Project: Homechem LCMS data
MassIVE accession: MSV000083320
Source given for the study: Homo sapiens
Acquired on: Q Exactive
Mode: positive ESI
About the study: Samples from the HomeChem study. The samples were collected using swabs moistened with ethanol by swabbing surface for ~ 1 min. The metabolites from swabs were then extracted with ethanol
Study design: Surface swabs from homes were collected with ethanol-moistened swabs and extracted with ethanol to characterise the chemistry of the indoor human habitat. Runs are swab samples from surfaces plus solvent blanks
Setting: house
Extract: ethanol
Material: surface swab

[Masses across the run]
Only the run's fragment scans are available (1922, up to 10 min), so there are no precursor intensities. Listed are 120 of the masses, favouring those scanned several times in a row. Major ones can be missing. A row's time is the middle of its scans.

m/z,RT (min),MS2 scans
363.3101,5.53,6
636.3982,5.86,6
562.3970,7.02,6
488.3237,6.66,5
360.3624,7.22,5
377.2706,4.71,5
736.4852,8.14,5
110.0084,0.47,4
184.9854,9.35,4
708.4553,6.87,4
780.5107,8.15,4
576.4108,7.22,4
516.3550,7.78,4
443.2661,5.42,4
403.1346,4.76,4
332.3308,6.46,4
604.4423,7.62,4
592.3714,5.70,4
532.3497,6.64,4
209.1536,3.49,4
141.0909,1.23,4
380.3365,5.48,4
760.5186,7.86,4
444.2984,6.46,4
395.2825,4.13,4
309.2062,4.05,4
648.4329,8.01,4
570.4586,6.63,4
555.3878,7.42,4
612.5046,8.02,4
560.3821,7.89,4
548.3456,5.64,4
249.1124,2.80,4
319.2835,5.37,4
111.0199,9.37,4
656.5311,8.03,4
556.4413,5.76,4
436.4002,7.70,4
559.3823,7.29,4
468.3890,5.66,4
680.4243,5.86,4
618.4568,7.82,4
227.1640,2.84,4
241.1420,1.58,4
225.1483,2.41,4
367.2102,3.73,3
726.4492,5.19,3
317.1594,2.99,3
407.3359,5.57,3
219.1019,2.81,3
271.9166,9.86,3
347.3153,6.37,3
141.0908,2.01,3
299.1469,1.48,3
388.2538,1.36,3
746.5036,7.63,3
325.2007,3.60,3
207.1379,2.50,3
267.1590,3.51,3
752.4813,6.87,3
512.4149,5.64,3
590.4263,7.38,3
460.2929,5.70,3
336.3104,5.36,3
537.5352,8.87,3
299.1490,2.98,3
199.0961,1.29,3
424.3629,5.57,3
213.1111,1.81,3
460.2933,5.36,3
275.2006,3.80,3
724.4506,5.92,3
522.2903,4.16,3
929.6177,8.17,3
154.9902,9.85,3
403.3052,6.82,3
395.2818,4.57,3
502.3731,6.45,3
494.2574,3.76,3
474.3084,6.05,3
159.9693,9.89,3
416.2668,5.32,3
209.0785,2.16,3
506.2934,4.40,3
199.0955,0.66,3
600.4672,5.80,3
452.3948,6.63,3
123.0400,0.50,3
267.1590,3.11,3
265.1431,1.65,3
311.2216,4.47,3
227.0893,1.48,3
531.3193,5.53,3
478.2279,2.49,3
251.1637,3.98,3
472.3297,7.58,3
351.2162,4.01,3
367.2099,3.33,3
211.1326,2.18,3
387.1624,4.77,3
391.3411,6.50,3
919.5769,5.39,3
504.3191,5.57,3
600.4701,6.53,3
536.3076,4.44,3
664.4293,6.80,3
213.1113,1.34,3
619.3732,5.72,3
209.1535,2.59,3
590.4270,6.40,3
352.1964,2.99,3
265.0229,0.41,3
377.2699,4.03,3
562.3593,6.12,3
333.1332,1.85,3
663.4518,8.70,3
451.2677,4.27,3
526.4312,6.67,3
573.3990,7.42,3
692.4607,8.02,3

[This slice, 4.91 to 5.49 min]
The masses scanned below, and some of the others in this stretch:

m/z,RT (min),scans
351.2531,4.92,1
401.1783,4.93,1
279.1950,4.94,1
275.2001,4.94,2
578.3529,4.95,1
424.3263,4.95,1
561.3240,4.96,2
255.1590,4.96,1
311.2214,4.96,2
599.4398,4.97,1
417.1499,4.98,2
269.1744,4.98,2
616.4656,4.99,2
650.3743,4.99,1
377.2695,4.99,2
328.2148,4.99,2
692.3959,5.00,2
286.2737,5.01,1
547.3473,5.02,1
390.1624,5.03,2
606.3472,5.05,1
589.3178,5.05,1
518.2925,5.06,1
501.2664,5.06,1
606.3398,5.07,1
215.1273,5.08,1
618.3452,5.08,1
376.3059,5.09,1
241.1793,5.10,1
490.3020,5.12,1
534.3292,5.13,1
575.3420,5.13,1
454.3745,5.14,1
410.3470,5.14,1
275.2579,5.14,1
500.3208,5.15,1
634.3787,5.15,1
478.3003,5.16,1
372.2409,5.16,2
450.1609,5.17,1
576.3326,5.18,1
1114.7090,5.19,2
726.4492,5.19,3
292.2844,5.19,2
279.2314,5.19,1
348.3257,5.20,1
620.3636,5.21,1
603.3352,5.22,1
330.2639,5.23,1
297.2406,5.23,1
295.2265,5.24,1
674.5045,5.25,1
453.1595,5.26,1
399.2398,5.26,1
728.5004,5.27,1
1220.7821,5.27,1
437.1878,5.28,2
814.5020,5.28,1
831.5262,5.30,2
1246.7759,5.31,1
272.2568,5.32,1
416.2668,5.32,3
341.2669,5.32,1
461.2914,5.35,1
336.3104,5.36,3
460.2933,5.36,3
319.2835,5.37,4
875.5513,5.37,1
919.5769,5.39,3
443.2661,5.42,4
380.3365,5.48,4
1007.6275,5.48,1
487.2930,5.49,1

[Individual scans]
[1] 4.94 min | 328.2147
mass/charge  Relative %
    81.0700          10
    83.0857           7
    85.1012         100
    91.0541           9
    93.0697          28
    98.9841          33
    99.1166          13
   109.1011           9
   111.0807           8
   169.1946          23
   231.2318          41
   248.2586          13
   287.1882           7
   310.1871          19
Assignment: Precursor loses SO3 to 248.2586. Small ions: 169.1946 C12H25+, 111.0807 C7H11O+, 109.1011 C8H13+, 99.1166 C7H15+, 93.0697 C7H9+, 91.0541 C7H7+, 85.1012 C6H13+, 83.0857 C6H11+, 81.0700 C6H9+.

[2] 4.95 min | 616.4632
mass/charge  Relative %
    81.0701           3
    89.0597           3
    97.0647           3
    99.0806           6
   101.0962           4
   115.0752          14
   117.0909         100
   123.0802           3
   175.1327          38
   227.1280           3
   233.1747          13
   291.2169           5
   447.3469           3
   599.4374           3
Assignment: PPG (10), CC(O)COC(C)COC(C)COC(C)COC(C)COC(C)COC(C)COC(C)COC(C)COC(C)CO or a close isomer (C30H62O11, [M+NH4]+). Confidence 0.94.
Chance of each structure for C30H62O11 [M+NH4]+: PPG (10), CC(O)COC(C)COC(C)COC(C)COC(C)COC(C)COC(C)COC(C)COC(C)COC(C)CO (0.47); CC(O)COC(C)COC(C)COC(C)COC(C)COCC(C)OCC(C)OCC(C)OCC(C)OCC(C)O (0.10); not listed (0.43)
Peaks: m/z 99.0806 C6H11O+; m/z 115.0752 C6H11O2+; m/z 117.0909 C6H13O2+; m/z 175.1327 C9H19O3+; m/z 233.1747 C12H25O4+; m/z 291.2169 C15H31O5+

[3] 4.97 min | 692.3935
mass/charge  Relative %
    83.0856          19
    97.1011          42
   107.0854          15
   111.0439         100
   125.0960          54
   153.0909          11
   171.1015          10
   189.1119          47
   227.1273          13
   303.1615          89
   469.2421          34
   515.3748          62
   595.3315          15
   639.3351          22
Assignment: Small ions: 171.1015 C9H15O3+, 125.0960 C8H13O+, 111.0439 C6H7O2+, 107.0854 C8H11+, 97.1011 C7H13+, 83.0856 C6H11+.

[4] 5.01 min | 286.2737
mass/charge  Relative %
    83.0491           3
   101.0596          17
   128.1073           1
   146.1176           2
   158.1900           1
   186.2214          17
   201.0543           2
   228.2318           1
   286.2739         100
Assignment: Ion C17H36NO2+, likely [M]+ of C17H36NO2; structure open. Confidence 0.87.
Chance of each structure for C17H36NO2 [M]+: CCCCCCCCCC[N+](C)(C)CCCCC(=O)O (in silico) (0.19); not listed (0.81)
Peaks: m/z 83.0491 C5H7O+; m/z 101.0596 C5H9O2+; m/z 146.1176 C7H16NO2+; m/z 158.1900 C10H24N+; m/z 186.2214 C12H28N+; m/z 286.2739 precursor

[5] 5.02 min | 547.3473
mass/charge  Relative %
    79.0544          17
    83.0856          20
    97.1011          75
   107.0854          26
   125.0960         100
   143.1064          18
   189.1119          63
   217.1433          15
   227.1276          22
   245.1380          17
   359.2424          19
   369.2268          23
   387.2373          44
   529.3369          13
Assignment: Ion C28H51O10+, likely [M+H]+ of C28H50O10; structure open. Confidence 0.84.
Peaks: m/z 79.0544 C6H7+; m/z 83.0856 C6H11+; m/z 97.1011 C7H13+; m/z 107.0854 C8H11+; m/z 125.0960 C8H13O+; m/z 143.1064 C8H15O2+; m/z 189.1119 C9H17O4+; m/z 217.1433 C11H21O4+; m/z 227.1276 C12H19O4+; m/z 245.1380 C12H21O5+; m/z 359.2424 C19H35O6+; m/z 369.2268 C20H33O6+; m/z 387.2373 C20H35O7+; m/z 529.3369 C28H49O9+ (loss of H2O)

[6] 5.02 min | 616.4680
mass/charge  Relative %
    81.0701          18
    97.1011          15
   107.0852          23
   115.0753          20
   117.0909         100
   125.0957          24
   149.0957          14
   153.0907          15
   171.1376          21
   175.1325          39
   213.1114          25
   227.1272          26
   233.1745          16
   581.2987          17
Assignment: Small ions: 125.0957 C8H13O+, 117.0909 C6H13O2+, 115.0753 C6H11O2+, 107.0852 C8H11+, 97.1011 C7H13+, 81.0701 C6H9+. Tentative formulas, best first: C36H62N3O5+, score 0.41; C34H67NO6P+, score 0.21.

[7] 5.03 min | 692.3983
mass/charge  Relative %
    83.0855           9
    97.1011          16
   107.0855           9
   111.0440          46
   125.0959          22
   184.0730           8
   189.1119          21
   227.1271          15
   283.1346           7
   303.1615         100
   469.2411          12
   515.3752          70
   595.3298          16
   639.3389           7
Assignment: Small ions: 125.0959 C8H13O+, 111.0440 C6H7O2+, 107.0855 C8H11+, 97.1011 C7H13+, 83.0855 C6H11+. Tentative formulas, best first: C35H59NNaO11+, score 0.21; C37H58NO11+, score 0.09.

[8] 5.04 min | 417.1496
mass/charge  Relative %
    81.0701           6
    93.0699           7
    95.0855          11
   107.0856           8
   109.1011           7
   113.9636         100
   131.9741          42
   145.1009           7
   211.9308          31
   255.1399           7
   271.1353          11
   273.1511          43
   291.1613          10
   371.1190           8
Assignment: Small ions: 145.1009 C11H13+, 109.1011 C8H13+, 107.0856 C8H11+, 95.0855 C7H11+, 93.0699 C7H9+, 81.0701 C6H9+.

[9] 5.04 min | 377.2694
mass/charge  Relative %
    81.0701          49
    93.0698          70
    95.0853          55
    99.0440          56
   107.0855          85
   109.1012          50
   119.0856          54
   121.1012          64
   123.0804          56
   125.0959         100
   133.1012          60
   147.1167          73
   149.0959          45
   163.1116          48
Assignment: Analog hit: 5-(1,2,4a,5-tetramethyl-7-oxo-3,4,8,8a-tetrahydro-2H-naphthalen-1-yl)-3-methylpentanoic acid | CC1=CC(=O)CC2C1(C)CCC(C)C2(C)CCC(C)CC(=O)O | [M+H]+ | delta +56.0262 | +C3H4O. (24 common, 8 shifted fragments) So [M+H]+ of C23H36O4. The scaffold is a hypothesis.
Peaks: m/z 81.0701 C6H9+; m/z 93.0698 C7H9+; m/z 95.0853 C7H11+; m/z 99.0440 C5H7O2+; m/z 107.0855 C8H11+; m/z 109.1012 C8H13+; m/z 119.0856 C9H11+; m/z 121.1012 C9H13+; m/z 123.0804 C8H11O+; m/z 125.0959 C8H13O+; m/z 133.1012 C10H13+; m/z 147.1167 C11H15+; m/z 149.0959 C10H13O+; m/z 163.1116 C11H15O+

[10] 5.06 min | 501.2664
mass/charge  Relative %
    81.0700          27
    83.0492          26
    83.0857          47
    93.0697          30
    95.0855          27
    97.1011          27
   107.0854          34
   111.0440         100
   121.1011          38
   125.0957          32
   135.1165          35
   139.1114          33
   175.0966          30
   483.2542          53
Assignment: Tentative formulas, best first: C23H42NaO10+, score 0.58. The first would be C23H42O10 as [M+Na]+. If C23H42NaO10+: fragments: 483.2542 C23H40NaO9+, 175.0966 C8H15O4+, 139.1114 C9H15O+, 135.1165 C10H15+, 125.0957 C8H13O+, 121.1011 C9H13+, 111.0440 C6H7O2+, 107.0854 C8H11+, 97.1011 C7H13+, 95.0855 C7H11+, 93.0697 C7H9+, 83.0857 C6H11+, 83.0492 C5H7O+, 81.0700 C6H9+.

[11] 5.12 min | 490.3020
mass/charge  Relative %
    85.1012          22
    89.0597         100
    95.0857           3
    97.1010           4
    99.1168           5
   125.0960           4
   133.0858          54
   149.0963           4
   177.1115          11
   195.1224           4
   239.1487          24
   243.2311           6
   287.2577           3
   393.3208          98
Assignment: Ion C21H48NO9S+, likely [M+NH4]+ of C21H44O9S; structure open. Confidence 0.95.
Chance of each structure for C21H44O9S [M+NH4]+: CCCCCCCCCCCOCCOCCOCCOCCOCCOS(=O)(=O)O (in silico) (0.19); not listed (0.81)
Peaks: m/z 85.1012 C6H13+; m/z 89.0597 C4H9O2+; m/z 99.1168 C7H15+; m/z 133.0858 C6H13O3+; m/z 177.1115 C8H17O4+; m/z 239.1487 C10H23O6+; m/z 243.2311 C15H31O2+; m/z 393.3208 C21H45O6+ (loss of H3NO3S)

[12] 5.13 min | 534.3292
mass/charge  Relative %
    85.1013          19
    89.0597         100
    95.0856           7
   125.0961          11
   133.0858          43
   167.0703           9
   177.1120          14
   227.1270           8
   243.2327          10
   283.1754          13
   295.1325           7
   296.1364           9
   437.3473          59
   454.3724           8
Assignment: Small ions: 133.0858 C6H13O3+, 125.0961 C8H13O+, 95.0856 C7H11+, 89.0597 C4H9O2+, 85.1013 C6H13+. Commonly read as 133.0858 (polyethylene glycol unit), 89.0597 (polyethylene glycol unit), though other structures fit.

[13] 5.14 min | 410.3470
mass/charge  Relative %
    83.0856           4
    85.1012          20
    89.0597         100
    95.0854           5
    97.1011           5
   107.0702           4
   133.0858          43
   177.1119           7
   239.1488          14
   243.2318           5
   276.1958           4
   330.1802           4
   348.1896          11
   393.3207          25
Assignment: Tentatively 2-[2-[2-[2-(2-undecoxyethoxy)ethoxy]ethoxy]ethoxy]ethanol, CCCCCCCCCCCOCCOCCOCCOCCOCCO or a related isomer (C21H44O6, [M+NH4]+). Confidence 0.64.
Peaks: m/z 83.0856 C6H11+; m/z 85.1012 C6H13+; m/z 95.0854 C7H11+; m/z 97.1011 C7H13+; m/z 239.1488 C10H23O6+; m/z 393.3207 C21H45O6+ (loss of NH3)

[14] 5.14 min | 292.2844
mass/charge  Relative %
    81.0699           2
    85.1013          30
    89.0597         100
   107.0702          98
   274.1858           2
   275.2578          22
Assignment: Tentatively 2-(2-dodecoxyethoxy)ethanol, CCCCCCCCCCCCOCCOCCO or a related isomer (C16H34O3, [M+NH4]+). Confidence 0.54.
Peaks: m/z 85.1013 C6H13+; m/z 107.0702 C4H11O3+; m/z 275.2578 C16H35O3+ (loss of NH3)

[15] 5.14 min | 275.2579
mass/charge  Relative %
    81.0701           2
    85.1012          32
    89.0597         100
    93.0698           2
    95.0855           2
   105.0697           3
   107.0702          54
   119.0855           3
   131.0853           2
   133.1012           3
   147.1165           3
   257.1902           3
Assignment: Comes out with scan 14, and together they fit one molecule, C16H34O3, as [M+NH4]+ there and [M+H]+ here. Tentatively 2-(2-dodecoxyethoxy)ethanol, CCCCCCCCCCCCOCCOCCO or a related isomer (C16H34O3, [M+H]+). Confidence 0.52.
Chance of each structure for C16H34O3 [M+H]+: 2-(2-dodecoxyethoxy)ethanol, CCCCCCCCCCCCOCCOCCO (0.44); not listed (0.56)
Peaks: m/z 85.1012 C6H13+; m/z 107.0702 C4H11O3+

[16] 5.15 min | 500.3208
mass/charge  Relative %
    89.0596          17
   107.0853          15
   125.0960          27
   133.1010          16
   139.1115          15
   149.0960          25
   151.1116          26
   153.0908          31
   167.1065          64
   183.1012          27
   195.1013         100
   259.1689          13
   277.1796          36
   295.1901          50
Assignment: Ion C26H46NO8+, likely [M+NH4]+ of C26H42O8; structure open. This scan alone may not settle the call. Confidence 0.88.
Peaks: m/z 89.0596 C4H9O2+; m/z 107.0853 C8H11+; m/z 125.0960 C8H13O+; m/z 133.1010 C10H13+; m/z 139.1115 C9H15O+; m/z 149.0960 C10H13O+; m/z 151.1116 C10H15O+; m/z 153.0908 C9H13O2+; m/z 167.1065 C10H15O2+; m/z 183.1012 C10H15O3+; m/z 195.1013 C11H15O3+; m/z 259.1689 C17H23O2+; m/z 277.1796 C17H25O3+; m/z 295.1901 C17H27O4+

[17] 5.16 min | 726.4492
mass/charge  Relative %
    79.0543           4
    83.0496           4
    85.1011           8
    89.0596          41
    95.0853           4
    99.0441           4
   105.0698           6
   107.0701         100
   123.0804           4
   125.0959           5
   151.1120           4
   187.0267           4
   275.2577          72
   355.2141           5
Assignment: Small ions: 107.0701 C4H11O3+, 105.0698 C8H9+, 89.0596 C4H9O2+, 85.1011 C6H13+. Commonly read as 89.0596 (polyethylene glycol unit), though other structures fit.

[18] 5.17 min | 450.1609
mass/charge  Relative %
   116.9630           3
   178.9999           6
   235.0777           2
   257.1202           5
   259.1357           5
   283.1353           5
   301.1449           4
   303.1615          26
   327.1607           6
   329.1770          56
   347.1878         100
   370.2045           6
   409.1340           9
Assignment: Tentative formulas, best first: C22H29ClN3O3S+, score 0.16.

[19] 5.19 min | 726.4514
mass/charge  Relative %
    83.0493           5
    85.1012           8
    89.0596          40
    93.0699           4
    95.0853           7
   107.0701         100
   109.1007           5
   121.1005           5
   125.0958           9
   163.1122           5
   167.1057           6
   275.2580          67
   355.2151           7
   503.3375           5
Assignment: Small ions: 125.0958 C8H13O+, 121.1005 C9H13+, 109.1007 C8H13+, 107.0701 C4H11O3+, 95.0853 C7H11+, 89.0596 C4H9O2+, 85.1012 C6H13+. Commonly read as 89.0596 (polyethylene glycol unit), though other structures fit. Tentative formulas, best first: C35H65N3NaO11+, score 0.34; C49H60NO4+, score 0.11.

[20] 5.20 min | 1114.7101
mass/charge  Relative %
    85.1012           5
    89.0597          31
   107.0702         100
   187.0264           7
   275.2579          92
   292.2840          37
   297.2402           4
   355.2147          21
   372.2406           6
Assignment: Small ions: 107.0702 C4H11O3+, 89.0597 C4H9O2+. Commonly read as 89.0597 (polyethylene glycol unit), though other structures fit.

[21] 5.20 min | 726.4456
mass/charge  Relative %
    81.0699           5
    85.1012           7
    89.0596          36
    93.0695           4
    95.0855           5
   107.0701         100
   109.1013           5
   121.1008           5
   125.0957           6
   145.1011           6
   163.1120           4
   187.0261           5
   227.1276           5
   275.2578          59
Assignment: Tentatively 2-(2-dodecoxyethoxy)ethyl hydrogen sulfate, CCCCCCCCCCCCOCCOCCOS(=O)(=O)O or a related isomer (C16H34O6S, [2M+NH4]+). Another ion of the same compound would help confirm this. Confidence 0.51.
Peaks: m/z 81.0699 C6H9+; m/z 85.1012 C6H13+; m/z 89.0596 C4H9O2+; m/z 93.0695 C7H9+; m/z 95.0855 C7H11+; m/z 107.0701 C4H11O3+; m/z 109.1013 C8H13+; m/z 121.1008 C9H13+; m/z 125.0957 C8H13O+; m/z 145.1011 C11H13+; m/z 163.1120 C11H15O+; m/z 227.1276 C12H19O4+; m/z 275.2578 C16H35O3+

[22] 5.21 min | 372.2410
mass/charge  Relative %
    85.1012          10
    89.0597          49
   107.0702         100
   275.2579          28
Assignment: Comes out with scan 21, and the two masses fit one molecule, C16H34O6S, as [2M+NH4]+ there and [M+NH4]+ here. [M+NH4]+ of C16H34O6S; probably 2-(2-dodecoxyethoxy)ethyl hydrogen sulfate, CCCCCCCCCCCCOCCOCCOS(=O)(=O)O or a near isomer. Confidence 0.75.
Peaks: m/z 85.1012 C6H13+; m/z 89.0597 C4H9O2+; m/z 107.0702 C4H11O3+; m/z 275.2579 C16H35O3+ (loss of H3NO3S)

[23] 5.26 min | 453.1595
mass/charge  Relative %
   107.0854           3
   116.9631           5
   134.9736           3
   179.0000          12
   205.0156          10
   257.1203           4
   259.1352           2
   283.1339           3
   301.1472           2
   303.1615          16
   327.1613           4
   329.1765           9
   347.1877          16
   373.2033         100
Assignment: Precursor loses SO3 to 373.2033. Tentative formulas, best first: C23H25N4O4S+, score 0.15; C19H33O8S2+, score 0.11.

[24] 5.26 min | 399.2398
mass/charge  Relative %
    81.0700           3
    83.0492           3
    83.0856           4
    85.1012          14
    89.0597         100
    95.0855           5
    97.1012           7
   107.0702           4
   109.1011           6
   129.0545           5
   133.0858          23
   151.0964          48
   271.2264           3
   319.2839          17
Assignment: Tentatively 2-[2-(2-dodecoxyethoxy)ethoxy]ethyl hydrogen sulfate, CCCCCCCCCCCCOCCOCCOCCOS(=O)(=O)O or a related isomer (C18H38O7S, [M+H]+). Confidence 0.61.
Peaks: m/z 83.0856 C6H11+; m/z 85.1012 C6H13+; m/z 89.0597 C4H9O2+; m/z 95.0855 C7H11+; m/z 97.1012 C7H13+; m/z 109.1011 C8H13+; m/z 129.0545 C6H9O3+; m/z 133.0858 C6H13O3+; m/z 151.0964 C6H15O4+; m/z 319.2839 C18H39O4+ (loss of SO3)

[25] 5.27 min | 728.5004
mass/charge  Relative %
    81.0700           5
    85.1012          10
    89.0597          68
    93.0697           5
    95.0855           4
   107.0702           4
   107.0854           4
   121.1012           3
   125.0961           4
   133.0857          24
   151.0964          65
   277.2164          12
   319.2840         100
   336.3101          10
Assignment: Small ions: 151.0964 C6H15O4+, 133.0857 C6H13O3+, 89.0597 C4H9O2+, 85.1012 C6H13+. Commonly read as 133.0857 (polyethylene glycol unit), 89.0597 (polyethylene glycol unit), though other structures fit.

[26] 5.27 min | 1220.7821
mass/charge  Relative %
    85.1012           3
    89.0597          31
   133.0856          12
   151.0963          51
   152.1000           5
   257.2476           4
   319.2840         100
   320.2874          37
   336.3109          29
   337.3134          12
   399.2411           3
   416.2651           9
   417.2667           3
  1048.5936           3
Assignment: Small ions: 133.0856 C6H13O3+, 89.0597 C4H9O2+. Commonly read as 89.0597 (polyethylene glycol unit), though other structures fit.

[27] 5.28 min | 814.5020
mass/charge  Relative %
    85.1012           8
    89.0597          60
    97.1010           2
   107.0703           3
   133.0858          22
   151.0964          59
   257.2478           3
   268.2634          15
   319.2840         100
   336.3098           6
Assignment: Comes out with scan 24, and the two masses fit one molecule, C18H38O7S, as [M+H]+ there and [2M+NH4]+ here. Tentatively 2-[2-(2-dodecoxyethoxy)ethoxy]ethyl hydrogen sulfate, CCCCCCCCCCCCOCCOCCOCCOS(=O)(=O)O or a related isomer (C18H38O7S, [2M+NH4]+). Another ion of the same compound would help confirm this. Confidence 0.55.
Peaks: m/z 85.1012 C6H13+; m/z 89.0597 C4H9O2+; m/z 133.0858 C6H13O3+; m/z 151.0964 C6H15O4+; m/z 268.2634 C17H34NO+; m/z 319.2840 C18H39O4+

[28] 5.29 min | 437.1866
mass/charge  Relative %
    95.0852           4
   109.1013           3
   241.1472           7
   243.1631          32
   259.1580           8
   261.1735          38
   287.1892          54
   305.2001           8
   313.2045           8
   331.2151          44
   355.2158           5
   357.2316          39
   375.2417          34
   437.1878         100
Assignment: Small ions: 109.1013 C8H13+, 95.0852 C7H11+.

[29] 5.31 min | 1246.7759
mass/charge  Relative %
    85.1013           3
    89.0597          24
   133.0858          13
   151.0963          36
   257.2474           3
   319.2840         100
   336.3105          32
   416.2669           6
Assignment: Small ions: 133.0858 C6H13O3+, 89.0597 C4H9O2+. Commonly read as 89.0597 (polyethylene glycol unit), though other structures fit.

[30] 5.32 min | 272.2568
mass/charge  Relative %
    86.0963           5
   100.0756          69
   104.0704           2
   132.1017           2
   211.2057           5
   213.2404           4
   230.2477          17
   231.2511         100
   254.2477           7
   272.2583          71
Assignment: Ion formula probably C16H34NO2+. This scan alone may not settle the call.

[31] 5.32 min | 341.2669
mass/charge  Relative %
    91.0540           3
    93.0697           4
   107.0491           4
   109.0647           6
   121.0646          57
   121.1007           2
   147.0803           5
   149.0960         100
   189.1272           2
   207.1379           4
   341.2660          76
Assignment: Small ions: 121.0646 C8H9O+, 109.0647 C7H9O+. Tentative formulas, best first: C20H37O4+, score 0.34.

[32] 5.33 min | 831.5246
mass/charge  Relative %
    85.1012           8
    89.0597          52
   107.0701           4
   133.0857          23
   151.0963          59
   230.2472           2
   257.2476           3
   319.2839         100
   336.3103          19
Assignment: Small ions: 133.0857 C6H13O3+, 89.0597 C4H9O2+, 85.1012 C6H13+. Commonly read as 133.0857 (polyethylene glycol unit), 89.0597 (polyethylene glycol unit), though other structures fit.

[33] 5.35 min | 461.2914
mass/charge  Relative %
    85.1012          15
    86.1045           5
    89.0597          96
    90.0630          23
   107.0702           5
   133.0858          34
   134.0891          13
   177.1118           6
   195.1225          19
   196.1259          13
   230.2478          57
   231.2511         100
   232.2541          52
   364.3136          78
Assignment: Small ions: 133.0858 C6H13O3+, 107.0702 C4H11O3+, 89.0597 C4H9O2+, 85.1012 C6H13+. Commonly read as 133.0858 (polyethylene glycol unit), 89.0597 (polyethylene glycol unit), though other structures fit.

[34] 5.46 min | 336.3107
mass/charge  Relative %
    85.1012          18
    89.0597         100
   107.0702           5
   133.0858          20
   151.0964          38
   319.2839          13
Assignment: [M+NH4]+ of C18H38O4; probably Triethylene Glycol Monododecyl Ether, CCCCCCCCCCCCOCCOCCOCCO or a near isomer. Confidence 0.72. Likely class: Organooxygen compounds.
Peaks: m/z 85.1012 C6H13+; m/z 107.0702 C4H11O3+; m/z 151.0964 C6H15O4+; m/z 319.2839 C18H39O4+ (loss of NH3)

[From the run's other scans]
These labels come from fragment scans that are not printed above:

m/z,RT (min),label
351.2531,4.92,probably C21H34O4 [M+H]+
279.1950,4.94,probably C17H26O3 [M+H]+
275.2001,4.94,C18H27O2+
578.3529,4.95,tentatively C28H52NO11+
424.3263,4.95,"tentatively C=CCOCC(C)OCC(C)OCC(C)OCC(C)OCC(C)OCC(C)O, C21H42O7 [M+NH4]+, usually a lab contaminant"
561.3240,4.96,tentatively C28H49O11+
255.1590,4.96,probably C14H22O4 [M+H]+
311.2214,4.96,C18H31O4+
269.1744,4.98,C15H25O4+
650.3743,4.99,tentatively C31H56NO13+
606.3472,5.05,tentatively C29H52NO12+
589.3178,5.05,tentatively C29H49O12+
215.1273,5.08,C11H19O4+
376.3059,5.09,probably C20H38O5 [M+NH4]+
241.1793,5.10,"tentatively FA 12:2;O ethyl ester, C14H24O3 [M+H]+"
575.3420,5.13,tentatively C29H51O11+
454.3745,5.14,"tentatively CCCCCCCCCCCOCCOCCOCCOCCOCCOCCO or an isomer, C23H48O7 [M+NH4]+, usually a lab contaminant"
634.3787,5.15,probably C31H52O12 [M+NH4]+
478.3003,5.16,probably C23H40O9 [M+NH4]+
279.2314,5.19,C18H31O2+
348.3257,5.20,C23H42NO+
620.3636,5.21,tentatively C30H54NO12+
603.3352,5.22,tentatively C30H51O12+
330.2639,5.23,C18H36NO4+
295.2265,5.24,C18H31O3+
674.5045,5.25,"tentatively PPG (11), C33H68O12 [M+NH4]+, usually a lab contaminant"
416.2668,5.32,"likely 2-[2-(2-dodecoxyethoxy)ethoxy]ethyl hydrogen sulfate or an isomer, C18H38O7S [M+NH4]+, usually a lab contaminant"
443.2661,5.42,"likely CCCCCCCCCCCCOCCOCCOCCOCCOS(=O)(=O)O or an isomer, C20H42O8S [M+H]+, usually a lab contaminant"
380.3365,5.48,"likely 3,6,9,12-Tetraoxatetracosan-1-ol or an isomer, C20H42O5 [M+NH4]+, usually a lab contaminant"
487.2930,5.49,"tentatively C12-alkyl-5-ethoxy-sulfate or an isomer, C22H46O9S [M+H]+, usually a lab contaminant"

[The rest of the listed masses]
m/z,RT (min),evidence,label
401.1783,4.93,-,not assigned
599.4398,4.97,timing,"probably [M+H]+ of the molecule that gives 616.4656 (PPG (10) or an isomer), usually a lab contaminant"
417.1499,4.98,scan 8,not assigned
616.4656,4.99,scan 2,"PPG (10) or an isomer, C30H62O11 [M+NH4]+, usually a lab contaminant"
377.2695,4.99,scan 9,probably C23H36O4 [M+H]+
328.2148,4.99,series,"probably a PEG-type polymer or detergent, in a series with steps of C2H4O"
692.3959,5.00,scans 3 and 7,not assigned
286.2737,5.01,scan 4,probably C17H36NO2 [M]+
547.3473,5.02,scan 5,probably C28H50O10 [M+H]+
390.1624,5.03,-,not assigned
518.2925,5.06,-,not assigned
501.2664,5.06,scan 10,not assigned
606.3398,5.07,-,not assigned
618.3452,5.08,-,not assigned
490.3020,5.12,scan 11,probably C21H44O9S [M+NH4]+
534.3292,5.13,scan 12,not assigned
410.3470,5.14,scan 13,"tentatively 2-[2-[2-[2-(2-undecoxyethoxy)ethoxy]ethoxy]ethoxy]ethanol or an isomer, C21H44O6 [M+NH4]+, usually a lab contaminant"
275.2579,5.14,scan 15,"tentatively 2-(2-dodecoxyethoxy)ethanol or an isomer, C16H34O3 [M+H]+, usually a lab contaminant"
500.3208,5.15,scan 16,probably C26H42O8 [M+NH4]+
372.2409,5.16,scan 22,"likely 2-(2-dodecoxyethoxy)ethyl hydrogen sulfate or an isomer, C16H34O6S [M+NH4]+, usually a lab contaminant"
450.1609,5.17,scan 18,not assigned
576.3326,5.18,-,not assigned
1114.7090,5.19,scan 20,not assigned
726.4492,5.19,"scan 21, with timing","probably [2M+NH4]+ of the molecule that gives 372.2409 (likely 2-(2-dodecoxyethoxy)ethyl hydrogen sulfate or an isomer), usually a lab contaminant"
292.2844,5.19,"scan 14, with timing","probably [M+NH4]+ of the molecule that gives 275.2579 (tentatively 2-(2-dodecoxyethoxy)ethanol or an isomer), usually a lab contaminant"
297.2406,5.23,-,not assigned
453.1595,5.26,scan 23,not assigned
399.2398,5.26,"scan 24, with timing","probably [M+H]+ of the molecule that gives 416.2668 (C18H38O7S), usually a lab contaminant"
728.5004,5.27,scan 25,not assigned
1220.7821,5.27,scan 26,not assigned
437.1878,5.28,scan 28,not assigned
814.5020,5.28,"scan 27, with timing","probably [2M+NH4]+ of the molecule that gives 416.2668 (C18H38O7S), usually a lab contaminant"
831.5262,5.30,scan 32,not assigned
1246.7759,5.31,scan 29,not assigned
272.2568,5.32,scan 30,tentatively C16H34NO2+
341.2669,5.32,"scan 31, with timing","probably [M+Na]+ of the molecule that gives 336.3104 (likely Triethylene Glycol Monododecyl Ether or an isomer), usually a lab contaminant"
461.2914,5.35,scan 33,not assigned
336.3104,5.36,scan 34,"likely Triethylene Glycol Monododecyl Ether or an isomer, C18H38O4 [M+NH4]+, usually a lab contaminant"
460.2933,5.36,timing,"probably [M+NH4]+ of the molecule that gives 443.2661 (likely CCCCCCCCCCCCOCCOCCOCCOCCOS(=O)(=O)O or an isomer), usually a lab contaminant"
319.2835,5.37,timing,"probably [M+H]+ of the molecule that gives 336.3104 (likely Triethylene Glycol Monododecyl Ether or an isomer), usually a lab contaminant"
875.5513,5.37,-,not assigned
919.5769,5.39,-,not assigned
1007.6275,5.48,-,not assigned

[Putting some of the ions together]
- At 4.99 min, 2 masses probably come from one molecule, PPG (10) or an isomer (C30H62O11), usually a lab contaminant: 616.4656 [M+NH4]+ and 599.4398 [M+H]+.
- At 5.14 min, 2 masses probably come from one molecule, tentatively 2-(2-dodecoxyethoxy)ethanol or an isomer (C16H34O3), usually a lab contaminant: 275.2579 [M+H]+ and 292.2844 [M+NH4]+.
- At 5.16 min, 2 masses probably come from one molecule, likely 2-(2-dodecoxyethoxy)ethyl hydrogen sulfate or an isomer (C16H34O6S), usually a lab contaminant: 372.2409 [M+NH4]+ and 726.4492 [2M+NH4]+.
- At 5.32 min, 3 masses probably come from one molecule, likely 2-[2-(2-dodecoxyethoxy)ethoxy]ethyl hydrogen sulfate or an isomer (C18H38O7S), usually a lab contaminant: 416.2668 [M+NH4]+, 399.2398 [M+H]+ and 814.5020 [2M+NH4]+.
- At 5.36 min, 3 masses probably come from one molecule, likely Triethylene Glycol Monododecyl Ether or an isomer (C18H38O4), usually a lab contaminant: 336.3104 [M+NH4]+, 319.2835 [M+H]+ and 341.2669 [M+Na]+.
- At 5.42 min, 2 masses probably come from one molecule, likely CCCCCCCCCCCCOCCOCCOCCOCCOS(=O)(=O)O or an isomer (C20H42O8S), usually a lab contaminant: 443.2661 [M+H]+ and 460.2933 [M+NH4]+.